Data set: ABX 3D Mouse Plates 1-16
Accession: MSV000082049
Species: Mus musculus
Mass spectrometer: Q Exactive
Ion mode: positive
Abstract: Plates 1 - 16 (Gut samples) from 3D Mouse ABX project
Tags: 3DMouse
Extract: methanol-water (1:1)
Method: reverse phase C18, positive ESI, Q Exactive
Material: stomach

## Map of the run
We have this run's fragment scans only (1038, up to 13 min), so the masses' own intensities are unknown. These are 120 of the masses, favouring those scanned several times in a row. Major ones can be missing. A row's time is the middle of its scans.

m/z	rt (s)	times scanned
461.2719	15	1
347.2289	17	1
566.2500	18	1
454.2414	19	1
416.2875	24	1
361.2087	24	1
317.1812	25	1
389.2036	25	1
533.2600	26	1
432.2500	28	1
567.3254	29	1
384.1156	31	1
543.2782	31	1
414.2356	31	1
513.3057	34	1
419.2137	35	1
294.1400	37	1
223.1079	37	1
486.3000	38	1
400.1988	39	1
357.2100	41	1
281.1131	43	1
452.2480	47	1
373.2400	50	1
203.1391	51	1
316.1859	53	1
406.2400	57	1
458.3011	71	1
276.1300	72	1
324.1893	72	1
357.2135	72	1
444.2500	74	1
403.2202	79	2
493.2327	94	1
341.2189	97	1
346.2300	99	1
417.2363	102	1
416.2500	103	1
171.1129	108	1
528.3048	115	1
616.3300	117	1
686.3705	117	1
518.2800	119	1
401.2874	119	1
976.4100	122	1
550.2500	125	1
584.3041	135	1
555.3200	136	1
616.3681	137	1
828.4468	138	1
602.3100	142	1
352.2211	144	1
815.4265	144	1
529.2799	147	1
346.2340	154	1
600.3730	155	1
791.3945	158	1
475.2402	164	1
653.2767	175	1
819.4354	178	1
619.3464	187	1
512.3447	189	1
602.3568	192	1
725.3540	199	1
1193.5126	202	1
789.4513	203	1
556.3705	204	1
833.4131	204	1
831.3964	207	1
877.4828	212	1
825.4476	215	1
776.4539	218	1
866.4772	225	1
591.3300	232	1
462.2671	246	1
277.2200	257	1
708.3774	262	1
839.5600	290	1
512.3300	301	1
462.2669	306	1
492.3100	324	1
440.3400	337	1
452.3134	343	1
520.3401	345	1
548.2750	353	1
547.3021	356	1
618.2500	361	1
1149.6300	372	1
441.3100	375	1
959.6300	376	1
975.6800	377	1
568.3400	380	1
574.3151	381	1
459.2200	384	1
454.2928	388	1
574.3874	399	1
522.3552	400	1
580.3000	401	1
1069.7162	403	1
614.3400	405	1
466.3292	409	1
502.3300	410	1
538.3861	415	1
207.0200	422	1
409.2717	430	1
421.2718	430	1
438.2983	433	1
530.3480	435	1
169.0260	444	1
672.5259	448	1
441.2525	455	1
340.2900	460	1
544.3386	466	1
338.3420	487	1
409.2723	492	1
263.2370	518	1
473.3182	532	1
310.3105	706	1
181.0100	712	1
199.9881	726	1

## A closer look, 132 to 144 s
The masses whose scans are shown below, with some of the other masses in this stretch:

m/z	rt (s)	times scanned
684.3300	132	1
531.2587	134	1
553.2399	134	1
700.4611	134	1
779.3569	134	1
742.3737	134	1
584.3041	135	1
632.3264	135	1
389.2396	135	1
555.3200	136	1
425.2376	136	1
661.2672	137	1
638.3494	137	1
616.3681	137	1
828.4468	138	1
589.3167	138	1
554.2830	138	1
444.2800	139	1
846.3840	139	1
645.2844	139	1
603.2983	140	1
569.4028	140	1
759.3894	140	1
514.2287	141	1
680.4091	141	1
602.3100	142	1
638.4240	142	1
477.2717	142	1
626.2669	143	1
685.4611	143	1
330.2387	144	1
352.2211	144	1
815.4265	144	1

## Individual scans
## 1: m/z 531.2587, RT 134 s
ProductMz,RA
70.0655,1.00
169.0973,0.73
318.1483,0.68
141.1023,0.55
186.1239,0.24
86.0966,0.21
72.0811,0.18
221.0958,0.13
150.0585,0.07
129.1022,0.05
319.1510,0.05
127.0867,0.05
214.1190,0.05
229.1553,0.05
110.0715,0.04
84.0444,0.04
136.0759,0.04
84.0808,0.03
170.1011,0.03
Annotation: Best ion formula, uncertain: C22H39N6O7S+. (p = 0.70).
Assigned peaks: 70.0655 = C4H8N+; 72.0811 = C4H10N+; 86.0966 = C5H12N+; 110.0715 = C5H8N3+; 127.0867 = C6H11N2O+; 141.1023 = C7H13N2O+; 150.0585 = C5H12NO2S+; 169.0973 = C8H13N2O2+; 186.1239 = C8H16N3O2+; 214.1190 = C9H16N3O3+; 229.1553 = C11H21N2O3+
Chance of each structure for C22H38N6O7S [M+H]+: CSCCC(NC(=O)C(C)NC(=O)C1CCCN1C(=O)C(NC(=O)C(N)CC(N)=O)C(C)C)C(=O)O (in silico), p=0.17; other, p=0.83

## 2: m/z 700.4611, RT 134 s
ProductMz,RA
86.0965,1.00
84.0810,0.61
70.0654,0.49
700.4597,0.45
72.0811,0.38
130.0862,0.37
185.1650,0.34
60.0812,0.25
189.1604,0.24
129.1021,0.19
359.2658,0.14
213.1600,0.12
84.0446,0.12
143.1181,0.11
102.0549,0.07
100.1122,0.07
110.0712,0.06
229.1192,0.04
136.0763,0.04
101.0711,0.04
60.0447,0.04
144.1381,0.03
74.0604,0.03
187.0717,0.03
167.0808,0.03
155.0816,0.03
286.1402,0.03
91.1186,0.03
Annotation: Low-mass fragments fit 143.1181 C7H15N2O+, 130.0862 C6H12NO2+, 110.0712 C5H8N3+, 102.0549 C4H8NO2+, 100.1122 C6H14N+, 86.0965 C5H12N+, 84.0810 C5H10N+, 84.0446 C4H6NO+, 72.0811 C4H10N+, 70.0654 C4H8N+, 60.0812 C3H10N+. Commonly read as 86.0965 (leucine or isoleucine immonium), 84.0810 (lysine or pipecolate immonium), 70.0654 (proline immonium), though other structures fit.

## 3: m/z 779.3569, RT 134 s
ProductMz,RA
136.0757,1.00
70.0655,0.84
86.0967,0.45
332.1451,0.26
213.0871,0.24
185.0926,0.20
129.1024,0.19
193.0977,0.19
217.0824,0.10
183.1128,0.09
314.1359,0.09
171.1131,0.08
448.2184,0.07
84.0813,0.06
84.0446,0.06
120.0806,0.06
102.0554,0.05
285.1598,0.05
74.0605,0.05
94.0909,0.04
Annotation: C34H51N8O13+; most likely C34H50N8O13 as [M+H]+. No structure assigned. (p = 0.78). Likely class: Polypeptides.
Assigned peaks: 70.0655 = C4H8N+; 74.0605 = C3H8NO+; 84.0446 = C4H6NO+; 84.0813 = C5H10N+; 86.0967 = C5H12N+; 102.0554 = C4H8NO2+; 120.0806 = C8H10N+; 136.0757 = C8H10NO+; 171.1131 = C8H15N2O2+; 183.1128 = C9H15N2O2+; 185.0926 = C8H13N2O3+; 193.0977 = C10H13N2O2+; 213.0871 = C9H13N2O4+; 217.0824 = C8H13N2O5+; 285.1598 = C17H21N2O2+

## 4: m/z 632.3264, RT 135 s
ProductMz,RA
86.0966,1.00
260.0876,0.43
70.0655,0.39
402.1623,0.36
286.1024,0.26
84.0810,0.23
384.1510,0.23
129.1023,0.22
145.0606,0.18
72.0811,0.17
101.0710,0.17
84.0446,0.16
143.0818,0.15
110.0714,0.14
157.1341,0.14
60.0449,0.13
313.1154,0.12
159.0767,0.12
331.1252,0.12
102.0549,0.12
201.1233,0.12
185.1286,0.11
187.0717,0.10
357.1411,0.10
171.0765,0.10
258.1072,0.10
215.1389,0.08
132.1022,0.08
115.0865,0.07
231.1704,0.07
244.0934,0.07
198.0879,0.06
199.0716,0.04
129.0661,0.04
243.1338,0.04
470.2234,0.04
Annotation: C26H46N7O11+; most likely C26H45N7O11 as [M+H]+. No structure assigned. (p = 0.74).
Assigned peaks: 60.0449 = C2H6NO+; 70.0655 = C4H8N+; 72.0811 = C4H10N+; 84.0446 = C4H6NO+; 84.0810 = C5H10N+; 86.0966 = C5H12N+; 101.0710 = C4H9N2O+; 102.0549 = C4H8NO2+; 110.0714 = C5H8N3+; 115.0865 = C5H11N2O+; 129.0661 = C5H9N2O2+; 132.1022 = C6H14NO2+; 143.0818 = C6H11N2O2+; 145.0606 = C5H9N2O3+; 157.1341 = C8H17N2O+; 159.0767 = C6H11N2O3+; 171.0765 = C7H11N2O3+; 185.1286 = C9H17N2O2+; 187.0717 = C7H11N2O4+; 198.0879 = C8H12N3O3+; 199.0716 = C8H11N2O4+; 201.1233 = C9H17N2O3+; 215.1389 = C10H19N2O3+; 231.1704 = C11H23N2O3+; 244.0934 = C9H14N3O5+; 260.0876 = C9H14N3O6+; 286.1024 = C9H14N6O5+•; 313.1154 = C12H17N4O6+; 357.1411 = C14H21N4O7+; 402.1623 = C15H24N5O8+

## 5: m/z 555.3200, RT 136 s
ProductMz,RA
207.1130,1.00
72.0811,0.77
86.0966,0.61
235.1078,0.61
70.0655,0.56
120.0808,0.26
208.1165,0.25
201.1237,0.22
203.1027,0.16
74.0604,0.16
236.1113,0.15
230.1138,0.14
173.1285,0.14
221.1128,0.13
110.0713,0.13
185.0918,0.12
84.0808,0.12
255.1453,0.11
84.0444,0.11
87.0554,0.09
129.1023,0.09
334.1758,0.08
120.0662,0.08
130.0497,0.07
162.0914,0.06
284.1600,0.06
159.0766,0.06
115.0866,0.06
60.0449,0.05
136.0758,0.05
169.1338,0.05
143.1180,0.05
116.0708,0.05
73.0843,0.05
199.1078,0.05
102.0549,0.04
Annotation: Low-mass fragments fit 173.1285 C8H17N2O2+, 169.1338 C9H17N2O+, 159.0766 C6H11N2O3+, 136.0758 C8H10NO+, 130.0497 C5H8NO3+, 120.0808 C8H10N+, 120.0662 C4H10NO3+, 115.0866 C5H11N2O+, 110.0713 C5H8N3+, 87.0554 C3H7N2O+, 86.0966 C5H12N+, 84.0808 C5H10N+, 84.0444 C4H6NO+, 74.0604 C3H8NO+, 72.0811 C4H10N+, 70.0655 C4H8N+, 60.0449 C2H6NO+. Commonly read as 120.0808 (phenylalanine immonium), 86.0966 (leucine or isoleucine immonium), 70.0655 (proline immonium), though other structures fit.

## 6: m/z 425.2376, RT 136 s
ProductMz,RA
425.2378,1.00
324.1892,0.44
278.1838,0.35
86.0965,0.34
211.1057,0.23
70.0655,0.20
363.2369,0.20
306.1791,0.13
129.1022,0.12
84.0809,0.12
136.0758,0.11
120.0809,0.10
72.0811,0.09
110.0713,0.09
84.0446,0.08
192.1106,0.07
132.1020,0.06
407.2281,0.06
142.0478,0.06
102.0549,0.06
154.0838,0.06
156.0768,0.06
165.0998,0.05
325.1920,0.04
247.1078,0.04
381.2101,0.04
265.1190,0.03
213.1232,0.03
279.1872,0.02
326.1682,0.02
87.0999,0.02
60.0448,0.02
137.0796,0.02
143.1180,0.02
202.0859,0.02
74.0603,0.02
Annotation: C18H34N4NaO6+; most likely C18H34N4O6 as [M+Na]+. No structure assigned. (p = 0.74).
Assigned peaks: 60.0448 = C2H6NO+; 70.0655 = C4H8N+; 72.0811 = C4H10N+; 74.0603 = C3H8NO+; 84.0446 = C4H6NO+; 84.0809 = C5H10N+; 86.0965 = C5H12N+; 102.0549 = C4H8NO2+; 110.0713 = C5H8N3+; 120.0809 = C8H10N+; 132.1020 = C6H14NO2+; 136.0758 = C8H10NO+; 142.0478 = C4H9NNaO3+; 143.1180 = C7H15N2O+; 154.0838 = C6H13NNaO2+; 156.0768 = C6H10N3O2+; 165.0998 = C7H14N2NaO+; 192.1106 = C8H15N3NaO+; 202.0859 = C12H12NO2+; 211.1057 = C8H16N2NaO3+; 213.1232 = C10H17N2O3+; 278.1838 = C13H25N3NaO2+; 306.1791 = C14H25N3NaO3+; 324.1892 = C14H27N3NaO4+; 326.1682 = C13H25N3NaO5+ loss of C5H9NO; 363.2369 = C17H32N4NaO3+ loss of CH2O3; 381.2101 = C16H30N4NaO5+ loss of C2H4O; 407.2281 = C18H32N4NaO5+ loss of H2O; 425.2378 = precursor

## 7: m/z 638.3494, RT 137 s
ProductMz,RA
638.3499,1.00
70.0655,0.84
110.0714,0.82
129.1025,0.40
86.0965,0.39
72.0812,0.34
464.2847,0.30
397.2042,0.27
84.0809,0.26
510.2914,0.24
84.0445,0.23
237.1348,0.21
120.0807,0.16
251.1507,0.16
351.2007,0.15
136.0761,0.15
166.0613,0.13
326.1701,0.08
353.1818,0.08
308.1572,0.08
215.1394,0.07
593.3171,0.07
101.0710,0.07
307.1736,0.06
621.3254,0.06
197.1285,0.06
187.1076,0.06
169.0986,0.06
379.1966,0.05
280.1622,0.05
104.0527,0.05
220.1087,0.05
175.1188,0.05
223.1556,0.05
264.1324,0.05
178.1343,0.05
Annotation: C27H49N7NaO9+; most likely C27H49N7O9 as [M+Na]+. No structure assigned. Another ion of the same compound would help confirm this. (p = 0.75).
Assigned peaks: 70.0655 = C4H8N+; 72.0812 = C4H10N+; 84.0445 = C4H6NO+; 84.0809 = C5H10N+; 86.0965 = C5H12N+; 101.0710 = C4H9N2O+; 110.0714 = C5H8N3+; 120.0807 = C8H10N+; 136.0761 = C8H10NO+; 166.0613 = C7H8N3O2+; 175.1188 = C6H15N4O2+; 178.1343 = C10H16N3+; 187.1076 = C8H15N2O3+; 197.1285 = C10H17N2O2+; 215.1394 = C10H19N2O3+; 220.1087 = C11H14N3O2+; 223.1556 = C11H19N4O+; 237.1348 = C11H17N4O2+; 251.1507 = C12H19N4O2+; 264.1324 = C11H19N3NaO3+; 280.1622 = C9H22N5O5+; 308.1572 = C10H22N5O6+; 397.2042 = C13H29N6O8+; 638.3499 = precursor

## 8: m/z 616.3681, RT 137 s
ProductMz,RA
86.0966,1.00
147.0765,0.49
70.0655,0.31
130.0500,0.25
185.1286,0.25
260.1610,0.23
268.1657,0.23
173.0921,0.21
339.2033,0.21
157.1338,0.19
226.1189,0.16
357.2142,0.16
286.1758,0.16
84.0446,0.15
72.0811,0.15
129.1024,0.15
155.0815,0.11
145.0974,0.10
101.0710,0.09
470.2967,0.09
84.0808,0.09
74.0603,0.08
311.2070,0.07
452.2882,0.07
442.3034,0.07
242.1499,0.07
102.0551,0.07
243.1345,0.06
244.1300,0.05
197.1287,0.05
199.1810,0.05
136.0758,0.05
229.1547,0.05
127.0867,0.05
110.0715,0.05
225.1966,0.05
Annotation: Appears at about the same time as scan 7, and together they fit one molecule, C27H49N7O9, as [M+Na]+ there and [M+H]+ here. That would make the ion C27H50N7O9+.
Assigned peaks: 70.0655 = C4H8N+; 72.0811 = C4H10N+; 74.0603 = C3H8NO+; 84.0446 = C4H6NO+; 84.0808 = C5H10N+; 86.0966 = C5H12N+; 101.0710 = C4H9N2O+; 102.0551 = C4H8NO2+; 110.0715 = C5H8N3+; 127.0867 = C6H11N2O+; 130.0500 = C5H8NO3+; 136.0758 = C8H10NO+; 145.0974 = C6H13N2O2+; 147.0765 = C5H11N2O3+; 155.0815 = C7H11N2O2+; 157.1338 = C8H17N2O+; 173.0921 = C7H13N2O3+; 185.1286 = C9H17N2O2+; 197.1287 = C10H17N2O2+; 199.1810 = C11H23N2O+; 225.1966 = C13H25N2O+; 226.1189 = C10H16N3O3+; 229.1547 = C11H21N2O3+; 242.1499 = C11H20N3O3+; 243.1345 = C11H19N2O4+; 260.1610 = C11H22N3O4+; 268.1657 = C13H22N3O3+; 286.1758 = C13H24N3O4+; 339.2033 = C16H27N4O4+; 357.2142 = C16H29N4O5+; 452.2882 = C22H38N5O5+; 470.2967 = C22H40N5O6+

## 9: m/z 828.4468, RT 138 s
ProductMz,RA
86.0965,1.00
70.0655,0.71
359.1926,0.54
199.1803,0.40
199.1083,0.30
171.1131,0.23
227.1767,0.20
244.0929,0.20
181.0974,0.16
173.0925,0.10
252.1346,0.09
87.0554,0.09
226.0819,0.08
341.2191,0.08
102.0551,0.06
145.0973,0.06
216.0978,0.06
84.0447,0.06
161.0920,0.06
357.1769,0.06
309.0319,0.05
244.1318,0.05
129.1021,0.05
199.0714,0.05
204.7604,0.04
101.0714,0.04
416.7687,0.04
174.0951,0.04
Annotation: Best ion formula, uncertain: C36H62N9O13+. (p = 0.71). Likely class: Polypeptides.
Assigned peaks: 70.0655 = C4H8N+; 84.0447 = C4H6NO+; 86.0965 = C5H12N+; 87.0554 = C3H7N2O+; 101.0714 = C4H9N2O+; 102.0551 = C4H8NO2+; 145.0973 = C6H13N2O2+; 161.0920 = C6H13N2O3+; 171.1131 = C8H15N2O2+; 173.0925 = C7H13N2O3+; 181.0974 = C9H13N2O2+; 199.0714 = C8H11N2O4+; 199.1083 = C9H15N2O3+; 199.1803 = C11H23N2O+; 216.0978 = C8H14N3O4+; 226.0819 = C9H12N3O4+; 244.0929 = C9H14N3O5+; 252.1346 = C12H18N3O3+

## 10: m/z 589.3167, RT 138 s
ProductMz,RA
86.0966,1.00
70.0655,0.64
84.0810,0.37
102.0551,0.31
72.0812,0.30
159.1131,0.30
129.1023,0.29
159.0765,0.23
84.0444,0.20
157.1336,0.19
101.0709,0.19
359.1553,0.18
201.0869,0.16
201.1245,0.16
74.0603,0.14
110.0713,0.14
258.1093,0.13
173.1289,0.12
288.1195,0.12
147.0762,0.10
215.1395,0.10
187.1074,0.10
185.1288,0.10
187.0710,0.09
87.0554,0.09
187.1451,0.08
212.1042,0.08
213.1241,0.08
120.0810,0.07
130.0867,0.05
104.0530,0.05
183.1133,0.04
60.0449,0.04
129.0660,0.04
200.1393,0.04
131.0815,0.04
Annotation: Low-mass fragments fit 173.1289 C8H17N2O2+, 159.1131 C7H15N2O2+, 159.0765 C6H11N2O3+, 157.1336 C8H17N2O+, 147.0762 C5H11N2O3+, 120.0810 C8H10N+, 110.0713 C5H8N3+, 102.0551 C4H8NO2+, 101.0709 C4H9N2O+, 87.0554 C3H7N2O+, 86.0966 C5H12N+, 84.0810 C5H10N+, 84.0444 C4H6NO+, 74.0603 C3H8NO+, 72.0812 C4H10N+, 70.0655 C4H8N+. Commonly read as 86.0966 (leucine or isoleucine immonium), 84.0810 (lysine or pipecolate immonium), 84.0444 (glutamate or glutamine fragment), though other structures fit.

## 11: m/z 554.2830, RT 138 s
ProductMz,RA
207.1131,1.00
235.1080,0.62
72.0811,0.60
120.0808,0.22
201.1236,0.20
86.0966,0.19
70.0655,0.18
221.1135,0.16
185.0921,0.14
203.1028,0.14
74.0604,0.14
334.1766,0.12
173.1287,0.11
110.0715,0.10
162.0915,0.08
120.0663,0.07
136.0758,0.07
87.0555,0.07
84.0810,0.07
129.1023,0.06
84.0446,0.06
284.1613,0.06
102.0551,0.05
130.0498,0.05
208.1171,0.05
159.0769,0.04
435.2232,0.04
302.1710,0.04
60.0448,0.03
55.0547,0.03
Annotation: Best ion formula, uncertain: C25H40N5O9+. (p = 0.58).
Assigned peaks: 70.0655 = C4H8N+; 72.0811 = C4H10N+; 74.0604 = C3H8NO+; 84.0446 = C4H6NO+; 84.0810 = C5H10N+; 86.0966 = C5H12N+; 87.0555 = C3H7N2O+; 102.0551 = C4H8NO2+; 110.0715 = C5H8N3+; 120.0663 = C4H10NO3+; 120.0808 = C8H10N+; 130.0498 = C5H8NO3+; 136.0758 = C8H10NO+; 159.0769 = C6H11N2O3+; 162.0915 = C10H12NO+; 173.1287 = C8H17N2O2+; 185.0921 = C8H13N2O3+; 201.1236 = C9H17N2O3+; 203.1028 = C8H15N2O4+; 207.1131 = C11H15N2O2+; 221.1135 = C8H17N2O5+; 235.1080 = C12H15N2O3+; 284.1613 = C13H22N3O4+; 334.1766 = C17H24N3O4+; 435.2232 = C21H31N4O6+

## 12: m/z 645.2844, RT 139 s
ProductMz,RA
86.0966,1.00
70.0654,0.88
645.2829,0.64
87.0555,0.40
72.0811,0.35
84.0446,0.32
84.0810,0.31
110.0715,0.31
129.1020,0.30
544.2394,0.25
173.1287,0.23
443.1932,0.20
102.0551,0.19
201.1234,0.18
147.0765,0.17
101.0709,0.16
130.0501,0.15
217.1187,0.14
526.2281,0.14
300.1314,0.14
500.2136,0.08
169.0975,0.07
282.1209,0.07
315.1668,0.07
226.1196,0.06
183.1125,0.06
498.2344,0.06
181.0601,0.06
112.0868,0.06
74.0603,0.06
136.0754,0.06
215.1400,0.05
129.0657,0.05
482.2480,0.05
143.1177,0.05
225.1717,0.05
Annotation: C28H42N6NaO10+; most likely C28H42N6O10 as [M+Na]+. No structure assigned. Another ion of the same compound would help confirm this. (p = 0.73).
Assigned peaks: 70.0654 = C4H8N+; 72.0811 = C4H10N+; 74.0603 = C3H8NO+; 84.0446 = C4H6NO+; 84.0810 = C5H10N+; 86.0966 = C5H12N+; 87.0555 = C3H7N2O+; 101.0709 = C4H9N2O+; 102.0551 = C4H8NO2+; 110.0715 = C5H8N3+; 112.0868 = C5H10N3+; 129.0657 = C5H9N2O2+; 130.0501 = C5H8NO3+; 136.0754 = C8H10NO+; 143.1177 = C7H15N2O+; 147.0765 = C5H11N2O3+; 169.0975 = C8H13N2O2+; 173.1287 = C8H17N2O2+; 181.0601 = C8H9N2O3+; 183.1125 = C9H15N2O2+; 201.1234 = C9H17N2O3+; 217.1187 = C9H17N2O4+; 225.1717 = C11H21N4O+; 315.1668 = C13H23N4O5+; 645.2829 = precursor

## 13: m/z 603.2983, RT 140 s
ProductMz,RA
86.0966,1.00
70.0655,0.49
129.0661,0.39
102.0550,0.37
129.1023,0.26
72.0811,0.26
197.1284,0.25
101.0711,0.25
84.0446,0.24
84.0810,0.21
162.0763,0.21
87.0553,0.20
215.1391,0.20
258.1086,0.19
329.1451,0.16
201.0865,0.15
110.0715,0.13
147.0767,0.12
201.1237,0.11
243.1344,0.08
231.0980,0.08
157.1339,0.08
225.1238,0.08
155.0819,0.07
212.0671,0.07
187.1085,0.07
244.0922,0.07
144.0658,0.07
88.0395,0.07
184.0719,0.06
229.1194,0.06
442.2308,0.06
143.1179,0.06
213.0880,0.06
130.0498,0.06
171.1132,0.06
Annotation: Best ion formula, uncertain: C25H43N6O11+. Another ion of the same compound would help confirm this. (p = 0.68).
Assigned peaks: 70.0655 = C4H8N+; 72.0811 = C4H10N+; 84.0446 = C4H6NO+; 84.0810 = C5H10N+; 86.0966 = C5H12N+; 87.0553 = C3H7N2O+; 88.0395 = C3H6NO2+; 101.0711 = C4H9N2O+; 102.0550 = C4H8NO2+; 110.0715 = C5H8N3+; 129.0661 = C5H9N2O2+; 130.0498 = C5H8NO3+; 143.1179 = C7H15N2O+; 144.0658 = C6H10NO3+; 147.0767 = C5H11N2O3+; 155.0819 = C7H11N2O2+; 157.1339 = C8H17N2O+; 162.0763 = C6H12NO4+; 171.1132 = C8H15N2O2+; 184.0719 = C7H10N3O3+; 187.1085 = C8H15N2O3+; 197.1284 = C10H17N2O2+; 201.0865 = C8H13N2O4+; 201.1237 = C9H17N2O3+; 212.0671 = C8H10N3O4+; 215.1391 = C10H19N2O3+; 225.1238 = C11H17N2O3+; 231.0980 = C9H15N2O5+; 243.1344 = C11H19N2O4+; 244.0922 = C9H14N3O5+; 258.1086 = C10H16N3O5+; 442.2308 = C19H32N5O7+

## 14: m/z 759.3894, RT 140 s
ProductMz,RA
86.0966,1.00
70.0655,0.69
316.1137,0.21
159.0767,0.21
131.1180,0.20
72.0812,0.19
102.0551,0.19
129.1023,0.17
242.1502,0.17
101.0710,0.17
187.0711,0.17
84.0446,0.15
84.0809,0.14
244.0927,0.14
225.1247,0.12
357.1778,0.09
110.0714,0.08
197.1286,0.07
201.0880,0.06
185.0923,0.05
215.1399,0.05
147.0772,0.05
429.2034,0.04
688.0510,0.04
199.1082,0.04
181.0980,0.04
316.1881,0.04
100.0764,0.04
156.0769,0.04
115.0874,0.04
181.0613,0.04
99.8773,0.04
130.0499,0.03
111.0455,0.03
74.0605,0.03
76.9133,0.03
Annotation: Best ion formula, uncertain: C32H55N8O13+. Another ion of the same compound would help confirm this. (p = 0.57).
Assigned peaks: 70.0655 = C4H8N+; 72.0812 = C4H10N+; 84.0446 = C4H6NO+; 84.0809 = C5H10N+; 86.0966 = C5H12N+; 101.0710 = C4H9N2O+; 102.0551 = C4H8NO2+; 110.0714 = C5H8N3+; 131.1180 = C6H15N2O+; 147.0772 = C5H11N2O3+; 159.0767 = C6H11N2O3+; 181.0980 = C9H13N2O2+; 185.0923 = C8H13N2O3+; 187.0711 = C7H11N2O4+; 197.1286 = C10H17N2O2+; 199.1082 = C9H15N2O3+; 215.1399 = C10H19N2O3+; 242.1502 = C11H20N3O3+; 244.0927 = C9H14N3O5+; 429.2034 = C23H29N2O6+

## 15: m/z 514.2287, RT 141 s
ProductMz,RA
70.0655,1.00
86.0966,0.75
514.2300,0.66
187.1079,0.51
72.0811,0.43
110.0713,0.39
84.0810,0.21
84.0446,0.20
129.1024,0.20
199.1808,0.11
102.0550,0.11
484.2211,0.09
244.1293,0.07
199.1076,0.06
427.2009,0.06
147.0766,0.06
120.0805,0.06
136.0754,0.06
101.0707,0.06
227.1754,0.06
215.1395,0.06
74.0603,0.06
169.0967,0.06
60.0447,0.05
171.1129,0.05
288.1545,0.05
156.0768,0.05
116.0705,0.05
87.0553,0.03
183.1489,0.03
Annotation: Best ion formula, uncertain: C24H36NO11+. This spectrum alone may not be enough to confirm it. (p = 0.61)

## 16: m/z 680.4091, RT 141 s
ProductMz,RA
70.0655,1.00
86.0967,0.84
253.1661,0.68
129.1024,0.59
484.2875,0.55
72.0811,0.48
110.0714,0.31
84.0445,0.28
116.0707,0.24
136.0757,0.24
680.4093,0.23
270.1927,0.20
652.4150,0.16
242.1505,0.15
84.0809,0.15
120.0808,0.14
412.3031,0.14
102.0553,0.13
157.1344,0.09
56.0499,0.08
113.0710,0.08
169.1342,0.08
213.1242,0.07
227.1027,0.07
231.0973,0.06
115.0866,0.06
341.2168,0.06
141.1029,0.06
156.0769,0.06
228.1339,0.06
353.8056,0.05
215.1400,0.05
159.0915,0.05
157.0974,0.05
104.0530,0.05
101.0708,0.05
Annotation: Best ion formula, uncertain: C31H54N9O8+. Another ion of the same compound would help confirm this. (p = 0.53).
Assigned peaks: 56.0499 = C3H6N+; 70.0655 = C4H8N+; 72.0811 = C4H10N+; 84.0445 = C4H6NO+; 84.0809 = C5H10N+; 86.0967 = C5H12N+; 101.0708 = C4H9N2O+; 102.0553 = C4H8NO2+; 110.0714 = C5H8N3+; 113.0710 = C5H9N2O+; 115.0866 = C5H11N2O+; 116.0707 = C5H10NO2+; 120.0808 = C8H10N+; 136.0757 = C8H10NO+; 141.1029 = C7H13N2O+; 156.0769 = C6H10N3O2+; 157.0974 = C7H13N2O2+; 157.1344 = C8H17N2O+; 159.0915 = C10H11N2+; 169.1342 = C9H17N2O+; 213.1242 = C10H17N2O3+; 215.1400 = C10H19N2O3+; 227.1027 = C10H15N2O4+; 228.1339 = C10H18N3O3+; 231.0973 = C9H15N2O5+; 242.1505 = C11H20N3O3+; 253.1661 = C12H21N4O2+; 270.1927 = C12H24N5O2+; 341.2168 = C15H33O8+; 484.2875 = C21H38N7O6+; 652.4150 = C30H54N9O7+ loss of CO; 680.4093 = precursor

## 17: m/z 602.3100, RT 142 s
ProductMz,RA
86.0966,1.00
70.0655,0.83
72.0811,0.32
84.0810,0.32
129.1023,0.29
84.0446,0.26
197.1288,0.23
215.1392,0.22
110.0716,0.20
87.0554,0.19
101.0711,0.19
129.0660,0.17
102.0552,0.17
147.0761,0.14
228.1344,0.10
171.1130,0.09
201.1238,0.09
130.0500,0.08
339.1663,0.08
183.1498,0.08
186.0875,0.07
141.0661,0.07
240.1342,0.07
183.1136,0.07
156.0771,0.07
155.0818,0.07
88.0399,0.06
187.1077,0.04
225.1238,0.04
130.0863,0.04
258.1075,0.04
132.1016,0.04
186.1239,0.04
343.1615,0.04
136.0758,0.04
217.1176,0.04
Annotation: Low-mass fragments fit 171.1130 C8H15N2O2+, 156.0771 C6H10N3O2+, 155.0818 C7H11N2O2+, 147.0761 C5H11N2O3+, 141.0661 C6H9N2O2+, 130.0500 C5H8NO3+, 129.0660 C5H9N2O2+, 110.0716 C5H8N3+, 102.0552 C4H8NO2+, 101.0711 C4H9N2O+, 88.0399 C3H6NO2+, 87.0554 C3H7N2O+, 86.0966 C5H12N+, 84.0810 C5H10N+, 84.0446 C4H6NO+, 72.0811 C4H10N+, 70.0655 C4H8N+. Commonly read as 110.0716 (histidine immonium), 84.0810 (lysine or pipecolate immonium), 84.0446 (glutamate or glutamine fragment), though other structures fit.

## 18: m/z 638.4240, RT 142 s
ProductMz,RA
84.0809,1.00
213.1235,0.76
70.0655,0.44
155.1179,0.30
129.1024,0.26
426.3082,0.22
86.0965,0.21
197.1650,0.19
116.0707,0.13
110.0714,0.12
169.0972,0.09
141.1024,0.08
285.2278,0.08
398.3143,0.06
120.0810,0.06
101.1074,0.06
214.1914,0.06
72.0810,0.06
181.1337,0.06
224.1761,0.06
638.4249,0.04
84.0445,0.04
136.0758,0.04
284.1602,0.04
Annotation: C31H56N7O7+; most likely C31H55N7O7 as [M+H]+. No structure assigned. (p = 0.89). Likely class: Polypeptides.
Assigned peaks: 70.0655 = C4H8N+; 72.0810 = C4H10N+; 84.0445 = C4H6NO+; 84.0809 = C5H10N+; 86.0965 = C5H12N+; 101.1074 = C5H13N2+; 110.0714 = C5H8N3+; 116.0707 = C5H10NO2+; 120.0810 = C8H10N+; 141.1024 = C7H13N2O+; 155.1179 = C8H15N2O+; 169.0972 = C8H13N2O2+; 181.1337 = C10H17N2O+; 197.1650 = C11H21N2O+; 213.1235 = C10H17N2O3+; 214.1914 = C11H24N3O+; 224.1761 = C12H22N3O+; 426.3082 = C21H40N5O4+; 638.4249 = precursor

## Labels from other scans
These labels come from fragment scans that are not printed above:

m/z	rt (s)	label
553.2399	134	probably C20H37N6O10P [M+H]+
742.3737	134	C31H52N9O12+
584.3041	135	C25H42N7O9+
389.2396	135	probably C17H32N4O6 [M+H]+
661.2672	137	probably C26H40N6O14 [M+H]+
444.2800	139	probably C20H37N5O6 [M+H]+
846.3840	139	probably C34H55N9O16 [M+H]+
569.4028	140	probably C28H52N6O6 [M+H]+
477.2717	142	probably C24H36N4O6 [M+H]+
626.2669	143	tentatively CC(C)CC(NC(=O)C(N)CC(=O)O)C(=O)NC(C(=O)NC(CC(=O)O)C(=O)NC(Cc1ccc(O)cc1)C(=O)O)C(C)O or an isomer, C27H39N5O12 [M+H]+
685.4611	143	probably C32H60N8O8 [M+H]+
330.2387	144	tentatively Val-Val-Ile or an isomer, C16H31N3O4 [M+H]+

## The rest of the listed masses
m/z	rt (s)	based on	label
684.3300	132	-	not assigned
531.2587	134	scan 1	tentatively C22H39N6O7S+
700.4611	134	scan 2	not assigned
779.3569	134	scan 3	probably C34H50N8O13 [M+H]+
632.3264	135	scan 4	probably C26H45N7O11 [M+H]+
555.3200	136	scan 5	not assigned
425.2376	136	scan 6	probably C18H34N4O6 [M+Na]+
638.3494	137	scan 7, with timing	probably [M+Na]+ of the molecule that gives 616.3681 (C27H49N7O9)
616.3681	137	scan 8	probably C27H49N7O9 [M+H]+
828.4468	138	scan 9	tentatively C36H62N9O13+
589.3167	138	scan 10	not assigned
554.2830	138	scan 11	tentatively C25H40N5O9+
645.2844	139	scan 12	probably C28H42N6O10 [M+Na]+
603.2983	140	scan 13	tentatively C25H43N6O11+
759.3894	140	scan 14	tentatively C32H55N8O13+
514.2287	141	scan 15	tentatively C24H36NO11+
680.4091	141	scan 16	tentatively C31H54N9O8+
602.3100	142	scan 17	not assigned
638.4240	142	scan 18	probably C31H55N7O7 [M+H]+
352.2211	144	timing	probably [M+Na]+ of the molecule that gives 330.2387 (tentatively Val-Val-Ile or an isomer)
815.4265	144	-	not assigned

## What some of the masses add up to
- At 137 s, 2 masses probably come from one molecule, C27H49N7O9: 616.3681 [M+H]+ and 638.3494 [M+Na]+.
- At 144 s, 2 masses probably come from one molecule, tentatively Val-Val-Ile or an isomer (C16H31N3O4): 330.2387 [M+H]+ and 352.2211 [M+Na]+.